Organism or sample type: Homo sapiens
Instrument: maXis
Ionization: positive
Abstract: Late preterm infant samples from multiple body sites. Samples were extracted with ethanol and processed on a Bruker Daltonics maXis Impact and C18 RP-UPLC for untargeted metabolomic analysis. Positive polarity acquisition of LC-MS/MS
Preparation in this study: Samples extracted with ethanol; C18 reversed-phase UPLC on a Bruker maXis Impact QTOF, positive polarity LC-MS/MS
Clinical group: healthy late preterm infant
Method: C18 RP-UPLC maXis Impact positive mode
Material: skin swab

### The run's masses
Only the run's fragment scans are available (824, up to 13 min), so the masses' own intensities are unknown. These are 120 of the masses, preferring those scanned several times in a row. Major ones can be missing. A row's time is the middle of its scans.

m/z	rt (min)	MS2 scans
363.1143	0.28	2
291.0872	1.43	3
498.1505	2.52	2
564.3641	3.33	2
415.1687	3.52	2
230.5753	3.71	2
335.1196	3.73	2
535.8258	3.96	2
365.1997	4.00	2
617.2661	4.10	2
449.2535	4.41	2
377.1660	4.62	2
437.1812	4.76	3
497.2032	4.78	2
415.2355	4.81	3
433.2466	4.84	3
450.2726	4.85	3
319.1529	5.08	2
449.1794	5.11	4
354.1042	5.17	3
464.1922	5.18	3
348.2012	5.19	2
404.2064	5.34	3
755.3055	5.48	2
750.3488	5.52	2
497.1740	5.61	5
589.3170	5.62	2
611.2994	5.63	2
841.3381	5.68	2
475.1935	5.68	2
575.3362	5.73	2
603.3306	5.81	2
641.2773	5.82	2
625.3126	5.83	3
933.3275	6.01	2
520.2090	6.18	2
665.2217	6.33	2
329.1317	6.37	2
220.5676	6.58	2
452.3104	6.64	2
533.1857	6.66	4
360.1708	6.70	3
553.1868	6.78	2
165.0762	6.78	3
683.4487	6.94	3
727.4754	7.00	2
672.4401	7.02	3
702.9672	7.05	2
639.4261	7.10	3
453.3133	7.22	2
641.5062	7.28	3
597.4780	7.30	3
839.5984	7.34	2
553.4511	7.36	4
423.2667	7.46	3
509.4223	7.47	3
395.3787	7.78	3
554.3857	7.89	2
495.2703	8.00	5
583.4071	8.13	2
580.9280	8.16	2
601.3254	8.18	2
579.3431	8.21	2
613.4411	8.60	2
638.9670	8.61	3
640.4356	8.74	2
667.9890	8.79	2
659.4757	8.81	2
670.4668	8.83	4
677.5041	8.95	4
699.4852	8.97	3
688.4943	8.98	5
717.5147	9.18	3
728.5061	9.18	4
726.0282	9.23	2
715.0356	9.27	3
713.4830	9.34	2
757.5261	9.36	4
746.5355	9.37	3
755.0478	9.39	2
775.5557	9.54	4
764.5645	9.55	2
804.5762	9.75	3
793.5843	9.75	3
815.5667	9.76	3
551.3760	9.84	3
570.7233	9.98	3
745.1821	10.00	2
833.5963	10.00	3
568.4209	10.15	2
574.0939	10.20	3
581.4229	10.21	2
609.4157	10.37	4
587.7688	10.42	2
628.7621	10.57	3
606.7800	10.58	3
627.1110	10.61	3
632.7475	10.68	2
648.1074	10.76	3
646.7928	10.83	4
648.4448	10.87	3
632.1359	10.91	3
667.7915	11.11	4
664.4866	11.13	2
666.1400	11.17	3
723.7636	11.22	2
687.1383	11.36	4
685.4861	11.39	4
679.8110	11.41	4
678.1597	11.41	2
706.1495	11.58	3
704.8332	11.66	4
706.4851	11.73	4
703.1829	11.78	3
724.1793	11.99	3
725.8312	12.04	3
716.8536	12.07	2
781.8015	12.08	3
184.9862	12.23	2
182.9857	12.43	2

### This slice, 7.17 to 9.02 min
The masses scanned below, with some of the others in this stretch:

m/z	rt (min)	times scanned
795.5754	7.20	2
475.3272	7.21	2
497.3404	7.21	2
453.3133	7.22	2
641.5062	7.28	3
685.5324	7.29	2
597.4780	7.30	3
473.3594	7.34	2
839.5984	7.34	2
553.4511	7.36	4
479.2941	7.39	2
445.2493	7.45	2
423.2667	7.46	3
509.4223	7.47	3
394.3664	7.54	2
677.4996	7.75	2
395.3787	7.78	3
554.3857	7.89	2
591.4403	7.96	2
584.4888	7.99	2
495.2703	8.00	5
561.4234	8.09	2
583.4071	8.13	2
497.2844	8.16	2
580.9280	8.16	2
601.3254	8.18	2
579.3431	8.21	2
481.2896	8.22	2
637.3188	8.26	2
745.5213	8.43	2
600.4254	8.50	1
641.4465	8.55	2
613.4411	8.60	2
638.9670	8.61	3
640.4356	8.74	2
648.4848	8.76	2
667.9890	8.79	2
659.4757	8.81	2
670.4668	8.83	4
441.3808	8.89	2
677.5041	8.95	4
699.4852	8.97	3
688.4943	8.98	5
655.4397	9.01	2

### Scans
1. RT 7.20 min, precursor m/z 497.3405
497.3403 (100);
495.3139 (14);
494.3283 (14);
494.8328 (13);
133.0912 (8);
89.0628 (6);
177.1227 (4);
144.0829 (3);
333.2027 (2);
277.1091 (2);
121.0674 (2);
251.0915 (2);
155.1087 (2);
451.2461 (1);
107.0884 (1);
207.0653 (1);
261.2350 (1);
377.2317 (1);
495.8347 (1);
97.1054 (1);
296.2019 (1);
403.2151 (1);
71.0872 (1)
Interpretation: Fragments with one fitting formula: 155.1087 C9H15O2+, 71.0872 C5H11+. No formula scored well. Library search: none.

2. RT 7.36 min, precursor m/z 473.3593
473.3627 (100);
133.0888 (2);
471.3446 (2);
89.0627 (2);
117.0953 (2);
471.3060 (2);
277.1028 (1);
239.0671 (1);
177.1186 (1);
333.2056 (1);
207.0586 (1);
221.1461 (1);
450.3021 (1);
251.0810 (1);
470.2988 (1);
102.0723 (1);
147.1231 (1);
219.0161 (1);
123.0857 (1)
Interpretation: Best ion formula, uncertain: C30H49O4+. A better scan would help confirm this.

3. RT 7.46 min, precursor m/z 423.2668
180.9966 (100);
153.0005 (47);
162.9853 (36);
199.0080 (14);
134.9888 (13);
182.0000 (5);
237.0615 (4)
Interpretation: Tentative formulas, best first: C23H39N2O3S+, score 0.11. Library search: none.

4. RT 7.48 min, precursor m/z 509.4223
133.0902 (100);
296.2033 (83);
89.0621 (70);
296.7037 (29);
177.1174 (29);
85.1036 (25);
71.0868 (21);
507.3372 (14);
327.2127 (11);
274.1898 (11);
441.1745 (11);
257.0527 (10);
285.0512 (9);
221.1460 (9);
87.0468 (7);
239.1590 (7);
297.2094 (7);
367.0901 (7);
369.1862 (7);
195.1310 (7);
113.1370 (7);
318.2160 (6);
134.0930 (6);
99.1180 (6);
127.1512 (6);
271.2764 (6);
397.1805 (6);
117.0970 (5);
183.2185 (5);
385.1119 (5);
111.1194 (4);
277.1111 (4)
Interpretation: Fragments with one fitting formula: 99.1180 C7H15+, 71.0868 C5H11+. No formula scored well. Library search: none.

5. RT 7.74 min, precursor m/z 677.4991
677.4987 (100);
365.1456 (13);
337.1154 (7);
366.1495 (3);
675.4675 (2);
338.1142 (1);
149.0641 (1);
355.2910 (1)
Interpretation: Best ion formula, uncertain: C40H69O8+. This ion alone may not settle the call.

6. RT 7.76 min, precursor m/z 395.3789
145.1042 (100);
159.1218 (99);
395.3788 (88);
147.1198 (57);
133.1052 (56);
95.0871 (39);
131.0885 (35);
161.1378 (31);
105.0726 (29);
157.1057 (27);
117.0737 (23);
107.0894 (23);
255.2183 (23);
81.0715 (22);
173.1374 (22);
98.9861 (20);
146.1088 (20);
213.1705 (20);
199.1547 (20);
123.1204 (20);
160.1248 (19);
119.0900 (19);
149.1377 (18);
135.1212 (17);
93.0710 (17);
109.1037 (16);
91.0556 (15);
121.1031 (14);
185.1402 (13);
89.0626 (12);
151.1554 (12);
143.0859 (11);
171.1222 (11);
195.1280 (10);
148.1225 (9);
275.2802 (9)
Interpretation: Fragments with one fitting formula: 121.1031 C9H13+, 95.0871 C7H11+, 93.0710 C7H9+, 81.0715 C6H9+. No formula scored well. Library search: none.

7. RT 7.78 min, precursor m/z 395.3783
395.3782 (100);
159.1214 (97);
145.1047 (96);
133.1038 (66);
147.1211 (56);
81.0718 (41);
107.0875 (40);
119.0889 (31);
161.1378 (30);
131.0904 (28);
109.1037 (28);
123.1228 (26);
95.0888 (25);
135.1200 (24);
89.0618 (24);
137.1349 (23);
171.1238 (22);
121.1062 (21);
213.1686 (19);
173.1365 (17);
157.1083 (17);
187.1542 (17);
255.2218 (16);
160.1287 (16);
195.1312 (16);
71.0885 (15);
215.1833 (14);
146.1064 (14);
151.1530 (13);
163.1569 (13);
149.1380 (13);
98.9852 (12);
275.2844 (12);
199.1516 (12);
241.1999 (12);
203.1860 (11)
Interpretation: Fragments with one fitting formula: 163.1569 C6H19N4O+, 107.0875 C8H11+, 81.0718 C6H9+. No formula scored well. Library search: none.

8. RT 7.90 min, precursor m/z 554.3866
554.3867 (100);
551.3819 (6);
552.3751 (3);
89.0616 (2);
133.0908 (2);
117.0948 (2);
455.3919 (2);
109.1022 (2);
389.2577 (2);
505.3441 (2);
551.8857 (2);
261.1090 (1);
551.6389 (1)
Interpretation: Fragments with one fitting formula: 109.1022 C8H13+, 89.0616 C4H9O2+. Commonly read as 89.0616 (polyethylene glycol unit), though other structures fit. No formula scored well. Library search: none.

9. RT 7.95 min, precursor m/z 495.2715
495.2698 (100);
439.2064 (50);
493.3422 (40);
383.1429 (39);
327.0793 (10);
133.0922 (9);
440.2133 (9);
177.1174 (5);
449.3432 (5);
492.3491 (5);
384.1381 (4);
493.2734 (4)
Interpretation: Tentatively tris(4-tert-butylphenyl) phosphate, CC(C)(C)c1ccc(OP(=O)(Oc2ccc(C(C)(C)C)cc2)Oc2ccc(C(C)(C)C)cc2)cc1 (C30H39O4P, [M+H]+). Confidence 0.63.
Assigned peaks:
m/z 495.2698 C30H40O4P+ precursor
m/z 439.2064 C26H32O4P+ loss of C4H8
m/z 383.1429 C22H24O4P+
m/z 327.0793 C18H16O4P+
Ranked candidates for C30H39O4P [M+H]+:
tris(4-tert-butylphenyl) phosphate, CC(C)(C)c1ccc(OP(=O)(Oc2ccc(C(C)(C)C)cc2)Oc2ccc(C(C)(C)C)cc2)cc1, p=0.63
Tris(tert-butylphenyl) phosphate, CC(C)(C)c1ccccc1OP(=O)(Oc1ccccc1C(C)(C)C)Oc1ccccc1C(C)(C)C, p=0.04
tris(3-tert-butylphenyl) phosphate, CC(C)(C)c1cccc(OP(=O)(Oc2cccc(C(C)(C)C)c2)Oc2cccc(C(C)(C)C)c2)c1, p=0.03
none of these, p=0.30

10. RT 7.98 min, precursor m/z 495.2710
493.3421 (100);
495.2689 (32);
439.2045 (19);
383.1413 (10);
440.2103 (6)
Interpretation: Ion formula C30H40O4P+; adduct and structure open. A better scan would help confirm this. Some main peaks are unassigned, so the spectrum may be mixed.

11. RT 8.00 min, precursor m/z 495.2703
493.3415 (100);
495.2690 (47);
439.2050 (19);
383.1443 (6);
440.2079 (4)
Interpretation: Ion formula C30H40O4P+; adduct and structure open. A better scan would help confirm this.

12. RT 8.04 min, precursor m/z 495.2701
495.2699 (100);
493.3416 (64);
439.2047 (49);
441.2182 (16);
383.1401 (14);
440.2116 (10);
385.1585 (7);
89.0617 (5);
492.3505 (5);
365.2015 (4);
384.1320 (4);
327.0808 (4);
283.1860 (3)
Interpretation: Best ion formula, uncertain: C30H40O4P+. A better scan would help confirm this. Confidence 0.90.
Assigned peaks:
m/z 495.2699 C30H40O4P+ precursor
m/z 441.2182 C26H34O4P+ loss of C4H6
m/z 439.2047 C26H32O4P+ loss of C4H8
m/z 385.1585 C22H26O4P+
m/z 383.1401 C22H24O4P+
m/z 327.0808 C18H16O4P+

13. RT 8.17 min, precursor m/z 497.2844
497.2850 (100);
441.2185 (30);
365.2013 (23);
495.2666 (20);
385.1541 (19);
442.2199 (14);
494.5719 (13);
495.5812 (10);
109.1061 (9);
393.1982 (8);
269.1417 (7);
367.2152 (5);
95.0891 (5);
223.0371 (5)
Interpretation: Ion C28H43NaO4P+, likely [M+Na]+ of C28H43O4P; structure open. This ion alone may not settle the call. Confidence 0.86.
Assigned peaks:
m/z 497.2850 C28H43NaO4P+ precursor
m/z 441.2185 C24H35NaO4P+ loss of C4H8
m/z 385.1541 C20H27NaO4P+

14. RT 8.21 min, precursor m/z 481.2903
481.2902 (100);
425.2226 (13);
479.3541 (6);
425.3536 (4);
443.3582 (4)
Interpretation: Best ion formula, uncertain: C32H37N2O2+. A better scan would help confirm this.

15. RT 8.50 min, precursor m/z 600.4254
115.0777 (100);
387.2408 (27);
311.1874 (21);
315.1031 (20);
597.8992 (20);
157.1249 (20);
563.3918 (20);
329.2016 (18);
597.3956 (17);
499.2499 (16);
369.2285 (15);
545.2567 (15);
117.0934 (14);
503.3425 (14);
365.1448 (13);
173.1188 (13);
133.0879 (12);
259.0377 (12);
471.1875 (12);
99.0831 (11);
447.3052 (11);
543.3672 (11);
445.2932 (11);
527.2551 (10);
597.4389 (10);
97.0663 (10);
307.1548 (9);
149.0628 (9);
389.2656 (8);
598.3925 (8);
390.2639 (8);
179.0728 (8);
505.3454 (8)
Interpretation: Best ion formula, uncertain: C36H58NO6+. Some main peaks are unassigned, so the spectrum may be mixed.

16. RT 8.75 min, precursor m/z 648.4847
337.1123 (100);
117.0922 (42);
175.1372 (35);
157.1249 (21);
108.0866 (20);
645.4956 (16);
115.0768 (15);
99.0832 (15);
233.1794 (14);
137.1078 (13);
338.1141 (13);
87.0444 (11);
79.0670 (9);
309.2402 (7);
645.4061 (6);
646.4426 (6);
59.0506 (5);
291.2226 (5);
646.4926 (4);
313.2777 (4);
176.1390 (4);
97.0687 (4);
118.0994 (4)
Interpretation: Fragments with one fitting formula: 87.0444 C4H7O2+, 59.0506 C3H7O+. No formula scored well. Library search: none.

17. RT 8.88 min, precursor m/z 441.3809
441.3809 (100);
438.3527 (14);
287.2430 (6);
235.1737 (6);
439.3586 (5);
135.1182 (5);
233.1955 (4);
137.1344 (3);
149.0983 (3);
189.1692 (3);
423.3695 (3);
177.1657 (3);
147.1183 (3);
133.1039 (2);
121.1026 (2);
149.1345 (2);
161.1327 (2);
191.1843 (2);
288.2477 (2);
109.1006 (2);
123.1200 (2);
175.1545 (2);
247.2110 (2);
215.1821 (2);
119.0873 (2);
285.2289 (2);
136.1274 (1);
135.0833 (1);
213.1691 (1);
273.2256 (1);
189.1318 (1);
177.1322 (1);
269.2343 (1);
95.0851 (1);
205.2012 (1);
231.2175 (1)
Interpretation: Mass differences fit H2O to 423.3695. Fragments with one fitting formula: 149.1345 C11H17+, 137.1344 C10H17+, 135.1182 C10H15+, 121.1026 C9H13+. No formula scored well. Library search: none.

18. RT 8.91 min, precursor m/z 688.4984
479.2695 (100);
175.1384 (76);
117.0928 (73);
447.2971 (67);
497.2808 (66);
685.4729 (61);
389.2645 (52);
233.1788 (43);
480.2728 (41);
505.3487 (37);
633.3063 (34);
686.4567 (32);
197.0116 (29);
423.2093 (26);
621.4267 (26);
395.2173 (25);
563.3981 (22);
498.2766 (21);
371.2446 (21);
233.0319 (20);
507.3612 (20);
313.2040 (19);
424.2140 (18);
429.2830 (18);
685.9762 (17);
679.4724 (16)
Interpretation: Best ion formula, uncertain: C37H70NO10+. This ion alone may not settle the call.

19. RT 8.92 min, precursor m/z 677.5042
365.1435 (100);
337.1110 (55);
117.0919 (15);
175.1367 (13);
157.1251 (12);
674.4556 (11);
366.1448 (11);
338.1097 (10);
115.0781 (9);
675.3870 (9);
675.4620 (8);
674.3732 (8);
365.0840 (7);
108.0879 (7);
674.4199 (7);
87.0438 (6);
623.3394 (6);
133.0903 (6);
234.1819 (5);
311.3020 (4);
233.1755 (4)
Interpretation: Best ion formula, uncertain: C37H70N2NaO7+. A better scan would help confirm this. Confidence 0.65.
Assigned peaks:
m/z 234.1819 C13H25NNaO+
m/z 233.1755 C12H25O4+
m/z 117.0919 C6H13O2+
m/z 87.0438 C4H7O2+
Ranked candidates for C37H70N2O7 [M+Na]+:
CC(C)CCCCCCCCCCCC(=O)OC(CCCCCCCCCCCC(C)C)CC(=O)NCC(=O)NC(CO)C(=O)O, p=0.31
none of these, p=0.69

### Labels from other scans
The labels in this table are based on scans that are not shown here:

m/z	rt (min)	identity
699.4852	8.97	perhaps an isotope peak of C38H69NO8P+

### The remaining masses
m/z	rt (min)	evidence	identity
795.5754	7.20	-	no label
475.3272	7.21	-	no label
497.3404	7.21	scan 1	no label
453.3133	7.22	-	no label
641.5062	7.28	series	likely a PEG-type polymer or detergent, one of a series with steps of C2H4O
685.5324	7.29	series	likely a PEG-type polymer or detergent, one of a series with steps of C2H4O
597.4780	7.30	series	likely a PEG-type polymer or detergent, one of a series with steps of C2H4O
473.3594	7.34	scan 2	tentatively C30H49O4+
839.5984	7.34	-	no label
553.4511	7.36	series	likely a PEG-type polymer or detergent, one of a series with steps of C2H4O
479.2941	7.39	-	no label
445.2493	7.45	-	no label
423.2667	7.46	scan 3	no label
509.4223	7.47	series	likely a PEG-type polymer or detergent, one of a series with steps of C2H4O
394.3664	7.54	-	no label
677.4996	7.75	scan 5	tentatively C40H69O8+
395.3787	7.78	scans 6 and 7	no label
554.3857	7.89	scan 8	no label
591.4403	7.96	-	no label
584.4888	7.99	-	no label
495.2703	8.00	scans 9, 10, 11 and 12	tentatively tris(4-tert-butylphenyl) phosphate, C30H39O4P [M+H]+, usually a lab contaminant
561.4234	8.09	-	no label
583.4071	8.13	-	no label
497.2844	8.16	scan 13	probably C28H43O4P [M+Na]+
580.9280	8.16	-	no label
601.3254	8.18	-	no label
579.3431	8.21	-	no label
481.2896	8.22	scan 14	tentatively C32H37N2O2+
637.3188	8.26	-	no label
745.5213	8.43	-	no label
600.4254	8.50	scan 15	tentatively C36H58NO6+ (the spectrum may be mixed)
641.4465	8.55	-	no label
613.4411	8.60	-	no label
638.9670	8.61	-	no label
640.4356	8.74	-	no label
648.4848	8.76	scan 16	no label
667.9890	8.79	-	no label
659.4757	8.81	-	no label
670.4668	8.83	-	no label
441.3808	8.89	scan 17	no label
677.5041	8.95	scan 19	tentatively C37H70N2NaO7+
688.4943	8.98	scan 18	tentatively C37H70NO10+
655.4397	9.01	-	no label